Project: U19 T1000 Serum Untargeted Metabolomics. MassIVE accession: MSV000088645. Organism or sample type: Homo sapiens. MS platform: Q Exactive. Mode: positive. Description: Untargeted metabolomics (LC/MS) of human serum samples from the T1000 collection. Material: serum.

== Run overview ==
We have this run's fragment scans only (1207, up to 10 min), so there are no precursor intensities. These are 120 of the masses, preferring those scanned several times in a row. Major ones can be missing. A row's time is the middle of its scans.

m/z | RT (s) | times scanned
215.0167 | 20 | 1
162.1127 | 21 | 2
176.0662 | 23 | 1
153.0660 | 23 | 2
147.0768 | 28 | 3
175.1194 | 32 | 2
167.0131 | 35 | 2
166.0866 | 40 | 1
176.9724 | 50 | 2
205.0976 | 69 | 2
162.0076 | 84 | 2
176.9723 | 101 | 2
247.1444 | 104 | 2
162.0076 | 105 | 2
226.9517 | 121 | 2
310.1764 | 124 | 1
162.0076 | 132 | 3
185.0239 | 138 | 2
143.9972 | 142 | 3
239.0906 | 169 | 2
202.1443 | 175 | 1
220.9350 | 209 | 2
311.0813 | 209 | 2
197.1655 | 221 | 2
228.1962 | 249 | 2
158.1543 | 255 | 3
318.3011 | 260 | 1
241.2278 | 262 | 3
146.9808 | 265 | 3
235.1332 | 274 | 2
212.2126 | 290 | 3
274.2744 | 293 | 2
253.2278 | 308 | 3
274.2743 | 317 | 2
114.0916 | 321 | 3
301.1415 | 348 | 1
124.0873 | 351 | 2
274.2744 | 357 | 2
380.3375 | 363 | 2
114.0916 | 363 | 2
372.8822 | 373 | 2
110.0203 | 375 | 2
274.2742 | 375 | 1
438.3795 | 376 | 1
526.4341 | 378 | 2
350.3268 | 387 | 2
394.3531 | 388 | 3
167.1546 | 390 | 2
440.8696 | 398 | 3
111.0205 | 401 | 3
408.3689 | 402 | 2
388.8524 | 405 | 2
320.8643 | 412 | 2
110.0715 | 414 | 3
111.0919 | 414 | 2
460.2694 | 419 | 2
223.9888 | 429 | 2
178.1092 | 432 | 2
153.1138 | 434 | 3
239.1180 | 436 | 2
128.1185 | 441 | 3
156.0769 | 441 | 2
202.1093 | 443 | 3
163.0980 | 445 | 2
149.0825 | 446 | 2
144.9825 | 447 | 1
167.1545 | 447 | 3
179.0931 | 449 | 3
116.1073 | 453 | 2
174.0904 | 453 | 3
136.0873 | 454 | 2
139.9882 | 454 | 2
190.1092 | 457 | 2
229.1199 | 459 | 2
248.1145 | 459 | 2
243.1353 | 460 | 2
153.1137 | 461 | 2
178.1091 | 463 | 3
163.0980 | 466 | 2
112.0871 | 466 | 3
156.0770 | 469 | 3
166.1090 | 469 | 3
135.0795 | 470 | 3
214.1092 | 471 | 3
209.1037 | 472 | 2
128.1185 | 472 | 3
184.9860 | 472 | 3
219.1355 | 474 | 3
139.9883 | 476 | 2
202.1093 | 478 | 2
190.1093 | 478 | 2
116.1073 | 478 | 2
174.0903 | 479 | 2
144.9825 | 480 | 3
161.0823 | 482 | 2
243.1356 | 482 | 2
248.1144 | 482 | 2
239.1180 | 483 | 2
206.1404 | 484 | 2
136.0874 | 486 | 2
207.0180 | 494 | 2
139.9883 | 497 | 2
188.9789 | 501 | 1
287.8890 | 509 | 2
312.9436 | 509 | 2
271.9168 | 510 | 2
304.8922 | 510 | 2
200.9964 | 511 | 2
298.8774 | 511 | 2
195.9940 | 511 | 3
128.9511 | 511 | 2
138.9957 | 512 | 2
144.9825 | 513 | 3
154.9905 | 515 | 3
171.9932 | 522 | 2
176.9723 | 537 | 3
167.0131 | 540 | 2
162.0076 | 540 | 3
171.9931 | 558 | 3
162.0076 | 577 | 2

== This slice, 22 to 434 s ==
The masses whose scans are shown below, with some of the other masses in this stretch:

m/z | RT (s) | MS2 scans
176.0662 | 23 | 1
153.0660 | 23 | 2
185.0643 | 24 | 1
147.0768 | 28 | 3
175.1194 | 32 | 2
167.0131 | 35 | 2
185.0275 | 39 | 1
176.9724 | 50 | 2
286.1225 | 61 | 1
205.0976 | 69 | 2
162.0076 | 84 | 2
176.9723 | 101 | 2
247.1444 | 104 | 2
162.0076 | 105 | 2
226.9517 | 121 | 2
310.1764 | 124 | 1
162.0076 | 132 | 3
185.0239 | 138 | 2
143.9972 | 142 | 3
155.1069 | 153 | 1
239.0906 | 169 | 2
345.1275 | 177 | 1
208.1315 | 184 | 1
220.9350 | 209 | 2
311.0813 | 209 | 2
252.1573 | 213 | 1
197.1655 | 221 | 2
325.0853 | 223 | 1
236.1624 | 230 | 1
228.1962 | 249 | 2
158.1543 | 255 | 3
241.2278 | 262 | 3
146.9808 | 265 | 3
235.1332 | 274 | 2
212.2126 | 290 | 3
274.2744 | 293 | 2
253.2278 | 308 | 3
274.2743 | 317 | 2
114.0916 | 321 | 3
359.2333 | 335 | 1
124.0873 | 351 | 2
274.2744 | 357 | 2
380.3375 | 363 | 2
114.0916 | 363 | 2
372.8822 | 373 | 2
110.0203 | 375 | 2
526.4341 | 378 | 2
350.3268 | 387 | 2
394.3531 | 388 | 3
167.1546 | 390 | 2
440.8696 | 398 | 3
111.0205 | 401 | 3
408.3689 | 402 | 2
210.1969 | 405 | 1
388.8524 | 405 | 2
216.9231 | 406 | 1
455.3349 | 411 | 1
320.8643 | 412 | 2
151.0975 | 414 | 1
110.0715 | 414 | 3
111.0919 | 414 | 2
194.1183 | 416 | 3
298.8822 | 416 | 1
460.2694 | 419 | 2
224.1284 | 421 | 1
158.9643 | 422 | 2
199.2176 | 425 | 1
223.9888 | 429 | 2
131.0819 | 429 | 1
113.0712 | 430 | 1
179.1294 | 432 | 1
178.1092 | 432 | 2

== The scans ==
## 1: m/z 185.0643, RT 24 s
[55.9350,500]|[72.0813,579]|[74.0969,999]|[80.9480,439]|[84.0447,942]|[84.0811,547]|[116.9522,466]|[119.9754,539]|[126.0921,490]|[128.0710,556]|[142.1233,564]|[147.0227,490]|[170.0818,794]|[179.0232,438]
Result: No formula scored well. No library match.

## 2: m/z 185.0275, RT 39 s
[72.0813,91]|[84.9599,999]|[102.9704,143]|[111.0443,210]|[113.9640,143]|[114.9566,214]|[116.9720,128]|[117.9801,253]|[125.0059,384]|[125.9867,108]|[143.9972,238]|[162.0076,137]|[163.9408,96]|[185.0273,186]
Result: Reads as inorganic or metal-containing ion.

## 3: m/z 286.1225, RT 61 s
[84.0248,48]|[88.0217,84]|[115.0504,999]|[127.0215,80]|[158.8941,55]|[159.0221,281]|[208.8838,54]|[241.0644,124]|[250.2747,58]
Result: Tentative composition C12H20N3O3S+.
Annotated peaks:
  m/z 241.0644 C10H13N2O3S+ (loss of C2H7N)
  m/z 159.0221 C5H7N2O2S+ (loss of C7H13NO)
  m/z 127.0215 C6H7OS+ (loss of C6H13N3O2)
  m/z 115.0504 C4H7N2O2+ (loss of C8H13NOS)
  m/z 88.0217 C3H6NS+ (loss of C9H14N2O3)

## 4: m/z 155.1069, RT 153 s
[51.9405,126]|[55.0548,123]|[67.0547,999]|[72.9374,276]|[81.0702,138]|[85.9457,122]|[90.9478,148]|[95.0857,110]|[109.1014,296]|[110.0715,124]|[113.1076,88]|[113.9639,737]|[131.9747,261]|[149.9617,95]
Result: Composition C9H15O2+; not identified further. Another ion of the same compound would help confirm this.

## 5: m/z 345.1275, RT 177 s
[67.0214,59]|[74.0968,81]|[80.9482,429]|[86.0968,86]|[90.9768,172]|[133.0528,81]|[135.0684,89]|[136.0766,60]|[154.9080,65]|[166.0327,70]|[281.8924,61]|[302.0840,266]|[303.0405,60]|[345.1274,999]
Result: Low-mass fragments fit 136.0766 C8H10NO+, 86.0968 C5H12N+, 74.0968 C4H12N+. Possible markers: 86.0968 (leucine or isoleucine immonium). No formula scored well. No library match.

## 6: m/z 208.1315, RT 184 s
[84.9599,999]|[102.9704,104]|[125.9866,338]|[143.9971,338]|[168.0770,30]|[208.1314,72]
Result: Tentative composition C10H19NNaO2+. Another ion of the same compound would help confirm this. Some main peaks are unassigned, so the spectrum may be mixed.

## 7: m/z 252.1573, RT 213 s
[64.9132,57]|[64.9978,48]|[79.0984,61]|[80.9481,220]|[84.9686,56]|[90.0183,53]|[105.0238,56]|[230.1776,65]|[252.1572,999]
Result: Composition C12H23NNaO3+; not identified further. Another ion of the same compound would help confirm this.

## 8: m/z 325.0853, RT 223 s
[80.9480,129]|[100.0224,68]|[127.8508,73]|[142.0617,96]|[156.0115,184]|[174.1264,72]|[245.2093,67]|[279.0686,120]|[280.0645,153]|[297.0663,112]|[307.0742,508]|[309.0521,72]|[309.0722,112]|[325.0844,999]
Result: Tentative composition C17H14ClN4O+.

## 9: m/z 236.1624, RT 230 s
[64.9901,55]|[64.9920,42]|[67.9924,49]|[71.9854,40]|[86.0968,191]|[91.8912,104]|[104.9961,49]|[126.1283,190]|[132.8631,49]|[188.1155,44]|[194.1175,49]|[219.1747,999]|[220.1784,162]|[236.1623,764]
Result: Tentative composition C12H23NNaO2+. Another ion of the same compound would help confirm this. Some main peaks are unassigned, so the spectrum may be mixed.

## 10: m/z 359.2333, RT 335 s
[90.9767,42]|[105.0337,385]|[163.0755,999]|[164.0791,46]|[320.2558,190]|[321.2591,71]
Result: Formula candidates: C21H31N2O3+ 0.44. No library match.

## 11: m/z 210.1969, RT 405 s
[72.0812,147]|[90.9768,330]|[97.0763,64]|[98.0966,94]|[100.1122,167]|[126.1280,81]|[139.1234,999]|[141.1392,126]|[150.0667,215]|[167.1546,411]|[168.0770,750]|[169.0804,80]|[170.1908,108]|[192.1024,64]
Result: Tentative composition C12H24N3+.
Annotated peaks:
  m/z 170.1908 C11H24N+ (loss of CN2)
  m/z 167.1546 C10H19N2+ (loss of C2H5N)
  m/z 141.1392 C8H17N2+ (loss of C4H7N)
  m/z 139.1234 C8H15N2+ (loss of C4H9N)
  m/z 126.1280 C8H16N+ (loss of C4H8N2)
  m/z 100.1122 C6H14N+ (loss of C6H10N2)
  m/z 98.0966 C6H12N+ (loss of C6H12N2)
  m/z 97.0763 C5H9N2+ (loss of C7H15N)
  m/z 72.0812 C4H10N+ (loss of C8H14N2)

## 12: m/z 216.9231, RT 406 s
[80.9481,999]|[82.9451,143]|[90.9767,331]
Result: Reads as salt cluster ion (C2O2ClF3Na3+).

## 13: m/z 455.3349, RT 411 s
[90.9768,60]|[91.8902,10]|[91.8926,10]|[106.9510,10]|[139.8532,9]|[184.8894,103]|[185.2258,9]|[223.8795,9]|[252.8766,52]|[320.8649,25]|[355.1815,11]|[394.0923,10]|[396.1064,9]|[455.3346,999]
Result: Composition C24H48NaO6+; not identified further. Another ion of the same compound would help confirm this.

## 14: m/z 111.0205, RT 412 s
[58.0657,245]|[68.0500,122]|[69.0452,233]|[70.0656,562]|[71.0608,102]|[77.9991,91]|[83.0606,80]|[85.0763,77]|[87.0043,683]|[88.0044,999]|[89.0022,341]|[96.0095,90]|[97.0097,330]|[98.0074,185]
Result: No formula scored well. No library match.

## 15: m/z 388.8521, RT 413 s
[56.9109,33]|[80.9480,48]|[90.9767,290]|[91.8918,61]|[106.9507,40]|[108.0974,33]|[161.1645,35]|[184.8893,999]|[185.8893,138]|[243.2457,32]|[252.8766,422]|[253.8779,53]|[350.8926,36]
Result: Reads as inorganic or metal-containing ion.

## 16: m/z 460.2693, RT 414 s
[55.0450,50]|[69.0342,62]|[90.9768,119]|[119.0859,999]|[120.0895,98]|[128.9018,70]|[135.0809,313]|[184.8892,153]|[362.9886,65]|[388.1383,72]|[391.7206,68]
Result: Tentative composition C26H38NO6+. This scan alone may not settle the call.
Annotated peaks:
  m/z 135.0809 C9H11O+
  m/z 119.0859 C9H11+
  m/z 69.0342 C4H5O+

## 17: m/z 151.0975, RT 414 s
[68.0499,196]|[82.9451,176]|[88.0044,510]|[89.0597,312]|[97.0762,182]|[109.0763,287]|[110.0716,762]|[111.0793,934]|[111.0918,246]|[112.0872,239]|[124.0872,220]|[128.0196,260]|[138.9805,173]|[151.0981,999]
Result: Tentative composition C7H11N4+. This scan alone may not settle the call.
Annotated peaks:
  m/z 151.0981 C7H11N4+ precursor
  m/z 124.0872 C6H10N3+ (loss of HCN)
  m/z 112.0872 C5H10N3+ (loss of C2HN)
  m/z 111.0918 C6H11N2+ (loss of CN2)
  m/z 110.0716 C5H8N3+ (loss of C2H3N)
  m/z 109.0763 C6H9N2+ (loss of CH2N2)
  m/z 97.0762 C5H9N2+ (loss of C2H2N2)
  m/z 68.0499 C4H6N+ (loss of C3H5N3)

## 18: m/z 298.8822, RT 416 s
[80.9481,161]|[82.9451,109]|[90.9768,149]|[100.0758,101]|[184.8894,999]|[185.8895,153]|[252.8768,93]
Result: Reads as inorganic or metal-containing ion.

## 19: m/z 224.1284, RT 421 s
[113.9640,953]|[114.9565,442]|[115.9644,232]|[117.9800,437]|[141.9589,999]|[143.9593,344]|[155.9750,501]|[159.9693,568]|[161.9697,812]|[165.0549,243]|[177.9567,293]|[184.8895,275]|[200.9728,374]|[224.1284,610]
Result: Composition C12H18NO3+; not identified further. This scan alone may not settle the call. Some main peaks are unassigned, so the spectrum may be mixed.

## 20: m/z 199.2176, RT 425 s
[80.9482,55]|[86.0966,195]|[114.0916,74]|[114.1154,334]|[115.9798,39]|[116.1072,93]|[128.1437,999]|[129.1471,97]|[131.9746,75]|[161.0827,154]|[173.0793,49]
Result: Tentative composition C12H27N2+.
Annotated peaks:
  m/z 128.1437 C8H18N+ (loss of C4H9N)
  m/z 86.0966 C5H12N+ (loss of C7H15N)

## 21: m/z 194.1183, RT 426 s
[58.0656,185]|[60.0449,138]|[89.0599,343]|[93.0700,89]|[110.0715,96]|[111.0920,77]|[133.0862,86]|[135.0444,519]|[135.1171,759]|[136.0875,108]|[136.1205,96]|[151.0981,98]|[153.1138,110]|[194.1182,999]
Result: Tentative composition C11H16NO2+. This scan alone may not settle the call.
Annotated peaks:
  m/z 194.1182 C11H16NO2+ precursor
  m/z 135.1171 C10H15+ (loss of CHNO2)
  m/z 135.0444 C8H7O2+ (loss of C3H9N)
  m/z 93.0700 C7H9+ (loss of C4H7NO2)
  m/z 60.0449 C2H6NO+ (loss of C9H10O)
  m/z 58.0656 C3H8N+ (loss of C8H8O2)
Ranked candidates:
  (3-carboxyphenyl)methyl-trimethylazanium, C[N+](C)(C)Cc1cccc(C(=O)O)c1 as [M]+ (24%)
  (4-carboxyphenyl)methyl-trimethylazanium, C[N+](C)(C)Cc1ccc(C(=O)O)cc1 as [M]+ (13%)
  1,3-Benzodioxolylbutanamine, CCC(N)Cc1ccc2c(c1)OCO2 as [M+H]+ (5%)
  other (58%)

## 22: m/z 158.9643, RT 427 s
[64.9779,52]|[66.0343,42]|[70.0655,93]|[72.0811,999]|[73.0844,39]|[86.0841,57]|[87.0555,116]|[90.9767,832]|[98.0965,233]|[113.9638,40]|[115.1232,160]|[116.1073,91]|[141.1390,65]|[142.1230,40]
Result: No formula scored well. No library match.

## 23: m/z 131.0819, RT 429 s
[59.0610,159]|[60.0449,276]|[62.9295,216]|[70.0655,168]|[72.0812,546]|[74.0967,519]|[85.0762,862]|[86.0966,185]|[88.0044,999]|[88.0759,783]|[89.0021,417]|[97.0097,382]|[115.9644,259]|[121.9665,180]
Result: C5H11N2O2+; most likely C5H10N2O2 as [M+H]+. No structure assigned.

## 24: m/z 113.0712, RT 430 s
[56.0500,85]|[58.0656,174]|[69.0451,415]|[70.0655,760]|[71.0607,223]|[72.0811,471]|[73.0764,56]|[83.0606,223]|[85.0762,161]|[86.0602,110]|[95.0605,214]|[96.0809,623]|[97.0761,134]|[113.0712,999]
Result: Appears at about the same time as scan 23, and the two masses fit one molecule, C5H10N2O2, as [M+H]+ there and [M+H-H2O]+ here. That would make the ion C5H9N2O+.
Annotated peaks:
  m/z 113.0712 C5H9N2O+ precursor
  m/z 95.0605 C5H7N2+ (loss of H2O)
  m/z 86.0602 C4H8NO+ (loss of HCN)
  m/z 85.0762 C4H9N2+ (loss of CO)
  m/z 83.0606 C4H7N2+ (loss of CH2O)
  m/z 71.0607 C3H7N2+ (loss of C2H2O)
  m/z 70.0655 C4H8N+ (loss of HNCO)
  m/z 69.0451 C3H5N2+ (loss of C2H4O)
  m/z 58.0656 C3H8N+ (loss of C2HNO)
  m/z 56.0500 C3H6N+ (loss of C2H3NO)

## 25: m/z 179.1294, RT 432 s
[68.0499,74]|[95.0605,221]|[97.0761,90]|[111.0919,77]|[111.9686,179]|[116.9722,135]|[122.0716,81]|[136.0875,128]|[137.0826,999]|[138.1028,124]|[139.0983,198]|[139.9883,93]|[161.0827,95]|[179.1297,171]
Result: C9H15N4+; most likely C9H14N4 as [M+H]+. No structure assigned.
Annotated peaks:
  m/z 179.1297 C9H15N4+ precursor
  m/z 139.0983 C6H11N4+ (loss of C3H4)
  m/z 138.1028 C7H12N3+ (loss of C2H3N)
  m/z 137.0826 C6H9N4+ (loss of C3H6)
  m/z 136.0875 C7H10N3+ (loss of C2H5N)
  m/z 122.0716 C6H8N3+ (loss of C3H7N)
  m/z 111.0919 C6H11N2+ (loss of C3H4N2)
  m/z 97.0761 C5H9N2+ (loss of C4H6N2)
  m/z 95.0605 C5H7N2+ (loss of C4H8N2)
  m/z 68.0499 C4H6N+ (loss of C5H9N3)

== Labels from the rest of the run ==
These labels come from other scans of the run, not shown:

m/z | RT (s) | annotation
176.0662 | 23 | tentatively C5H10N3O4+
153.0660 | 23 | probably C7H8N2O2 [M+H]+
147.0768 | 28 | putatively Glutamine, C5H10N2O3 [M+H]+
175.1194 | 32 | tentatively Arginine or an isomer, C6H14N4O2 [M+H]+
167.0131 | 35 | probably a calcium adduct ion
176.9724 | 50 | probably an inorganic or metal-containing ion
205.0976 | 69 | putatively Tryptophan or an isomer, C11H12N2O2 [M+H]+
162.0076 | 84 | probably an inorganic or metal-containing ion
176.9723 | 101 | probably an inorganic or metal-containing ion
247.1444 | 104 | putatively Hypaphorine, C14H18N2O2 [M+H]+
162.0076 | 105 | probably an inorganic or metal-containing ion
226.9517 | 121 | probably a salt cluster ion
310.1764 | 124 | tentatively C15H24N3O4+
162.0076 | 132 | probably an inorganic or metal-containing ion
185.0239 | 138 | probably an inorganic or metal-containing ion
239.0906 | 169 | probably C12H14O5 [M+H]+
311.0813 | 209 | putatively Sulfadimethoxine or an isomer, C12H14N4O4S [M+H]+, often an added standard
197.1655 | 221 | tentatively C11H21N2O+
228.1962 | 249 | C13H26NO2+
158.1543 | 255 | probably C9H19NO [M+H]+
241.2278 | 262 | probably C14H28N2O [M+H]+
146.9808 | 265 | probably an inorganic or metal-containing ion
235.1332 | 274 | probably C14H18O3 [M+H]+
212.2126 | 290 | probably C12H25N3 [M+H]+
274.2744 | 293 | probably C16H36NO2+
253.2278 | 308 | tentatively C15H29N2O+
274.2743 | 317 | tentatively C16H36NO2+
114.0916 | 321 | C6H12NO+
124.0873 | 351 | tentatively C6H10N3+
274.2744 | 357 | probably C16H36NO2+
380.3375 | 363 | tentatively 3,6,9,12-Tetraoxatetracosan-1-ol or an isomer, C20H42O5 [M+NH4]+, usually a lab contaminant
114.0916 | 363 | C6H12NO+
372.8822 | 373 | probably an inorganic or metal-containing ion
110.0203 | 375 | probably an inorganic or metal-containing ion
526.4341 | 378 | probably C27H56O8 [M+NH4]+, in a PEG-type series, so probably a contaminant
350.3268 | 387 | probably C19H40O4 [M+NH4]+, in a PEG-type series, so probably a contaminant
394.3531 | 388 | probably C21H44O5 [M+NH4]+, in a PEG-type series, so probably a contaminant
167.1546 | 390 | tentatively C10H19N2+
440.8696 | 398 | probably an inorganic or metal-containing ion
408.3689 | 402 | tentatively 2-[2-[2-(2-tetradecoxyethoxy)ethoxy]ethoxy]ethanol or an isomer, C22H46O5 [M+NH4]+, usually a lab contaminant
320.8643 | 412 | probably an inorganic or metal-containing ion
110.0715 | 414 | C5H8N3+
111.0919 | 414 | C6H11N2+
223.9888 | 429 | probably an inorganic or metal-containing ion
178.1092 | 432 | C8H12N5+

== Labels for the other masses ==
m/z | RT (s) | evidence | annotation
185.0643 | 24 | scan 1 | unassigned
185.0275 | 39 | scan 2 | probably an inorganic or metal-containing ion
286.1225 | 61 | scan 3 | tentatively C12H20N3O3S+
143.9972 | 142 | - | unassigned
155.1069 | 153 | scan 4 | probably C9H15O2+
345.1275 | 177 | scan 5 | unassigned
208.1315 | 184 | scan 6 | tentatively C10H19NNaO2+ (the spectrum may be mixed)
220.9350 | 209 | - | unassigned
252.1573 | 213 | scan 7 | probably C12H23NNaO3+
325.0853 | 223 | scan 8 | tentatively C17H14ClN4O+
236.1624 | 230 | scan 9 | tentatively C12H23NNaO2+ (the spectrum may be mixed)
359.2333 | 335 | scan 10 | unassigned
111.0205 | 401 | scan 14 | unassigned
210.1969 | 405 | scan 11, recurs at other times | tentatively C12H24N3+ (perhaps background, or a peak's tail)
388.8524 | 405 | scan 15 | probably an inorganic or metal-containing ion
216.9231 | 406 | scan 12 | probably a salt cluster ion
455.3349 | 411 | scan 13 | probably C24H48NaO6+
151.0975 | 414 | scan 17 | tentatively C7H11N4+
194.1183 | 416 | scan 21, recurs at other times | tentatively C11H16NO2+ (perhaps background, or a peak's tail)
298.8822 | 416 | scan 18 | probably an inorganic or metal-containing ion
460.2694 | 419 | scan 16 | tentatively C26H38NO6+
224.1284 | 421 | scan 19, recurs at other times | probably C12H18NO3+ (the spectrum may be mixed) (perhaps background, or a peak's tail)
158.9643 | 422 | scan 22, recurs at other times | unassigned (perhaps background, or a peak's tail)
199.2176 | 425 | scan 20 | tentatively C12H27N2+
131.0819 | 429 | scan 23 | probably C5H10N2O2 [M+H]+
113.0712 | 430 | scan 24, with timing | probably [M+H-H2O]+ of the molecule that gives 131.0819 (C5H10N2O2)
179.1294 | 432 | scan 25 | probably C9H14N4 [M+H]+

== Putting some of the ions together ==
- At 429 s, 2 masses probably come from one molecule, C5H10N2O2: 131.0819 [M+H]+ and 113.0712 [M+H-H2O]+.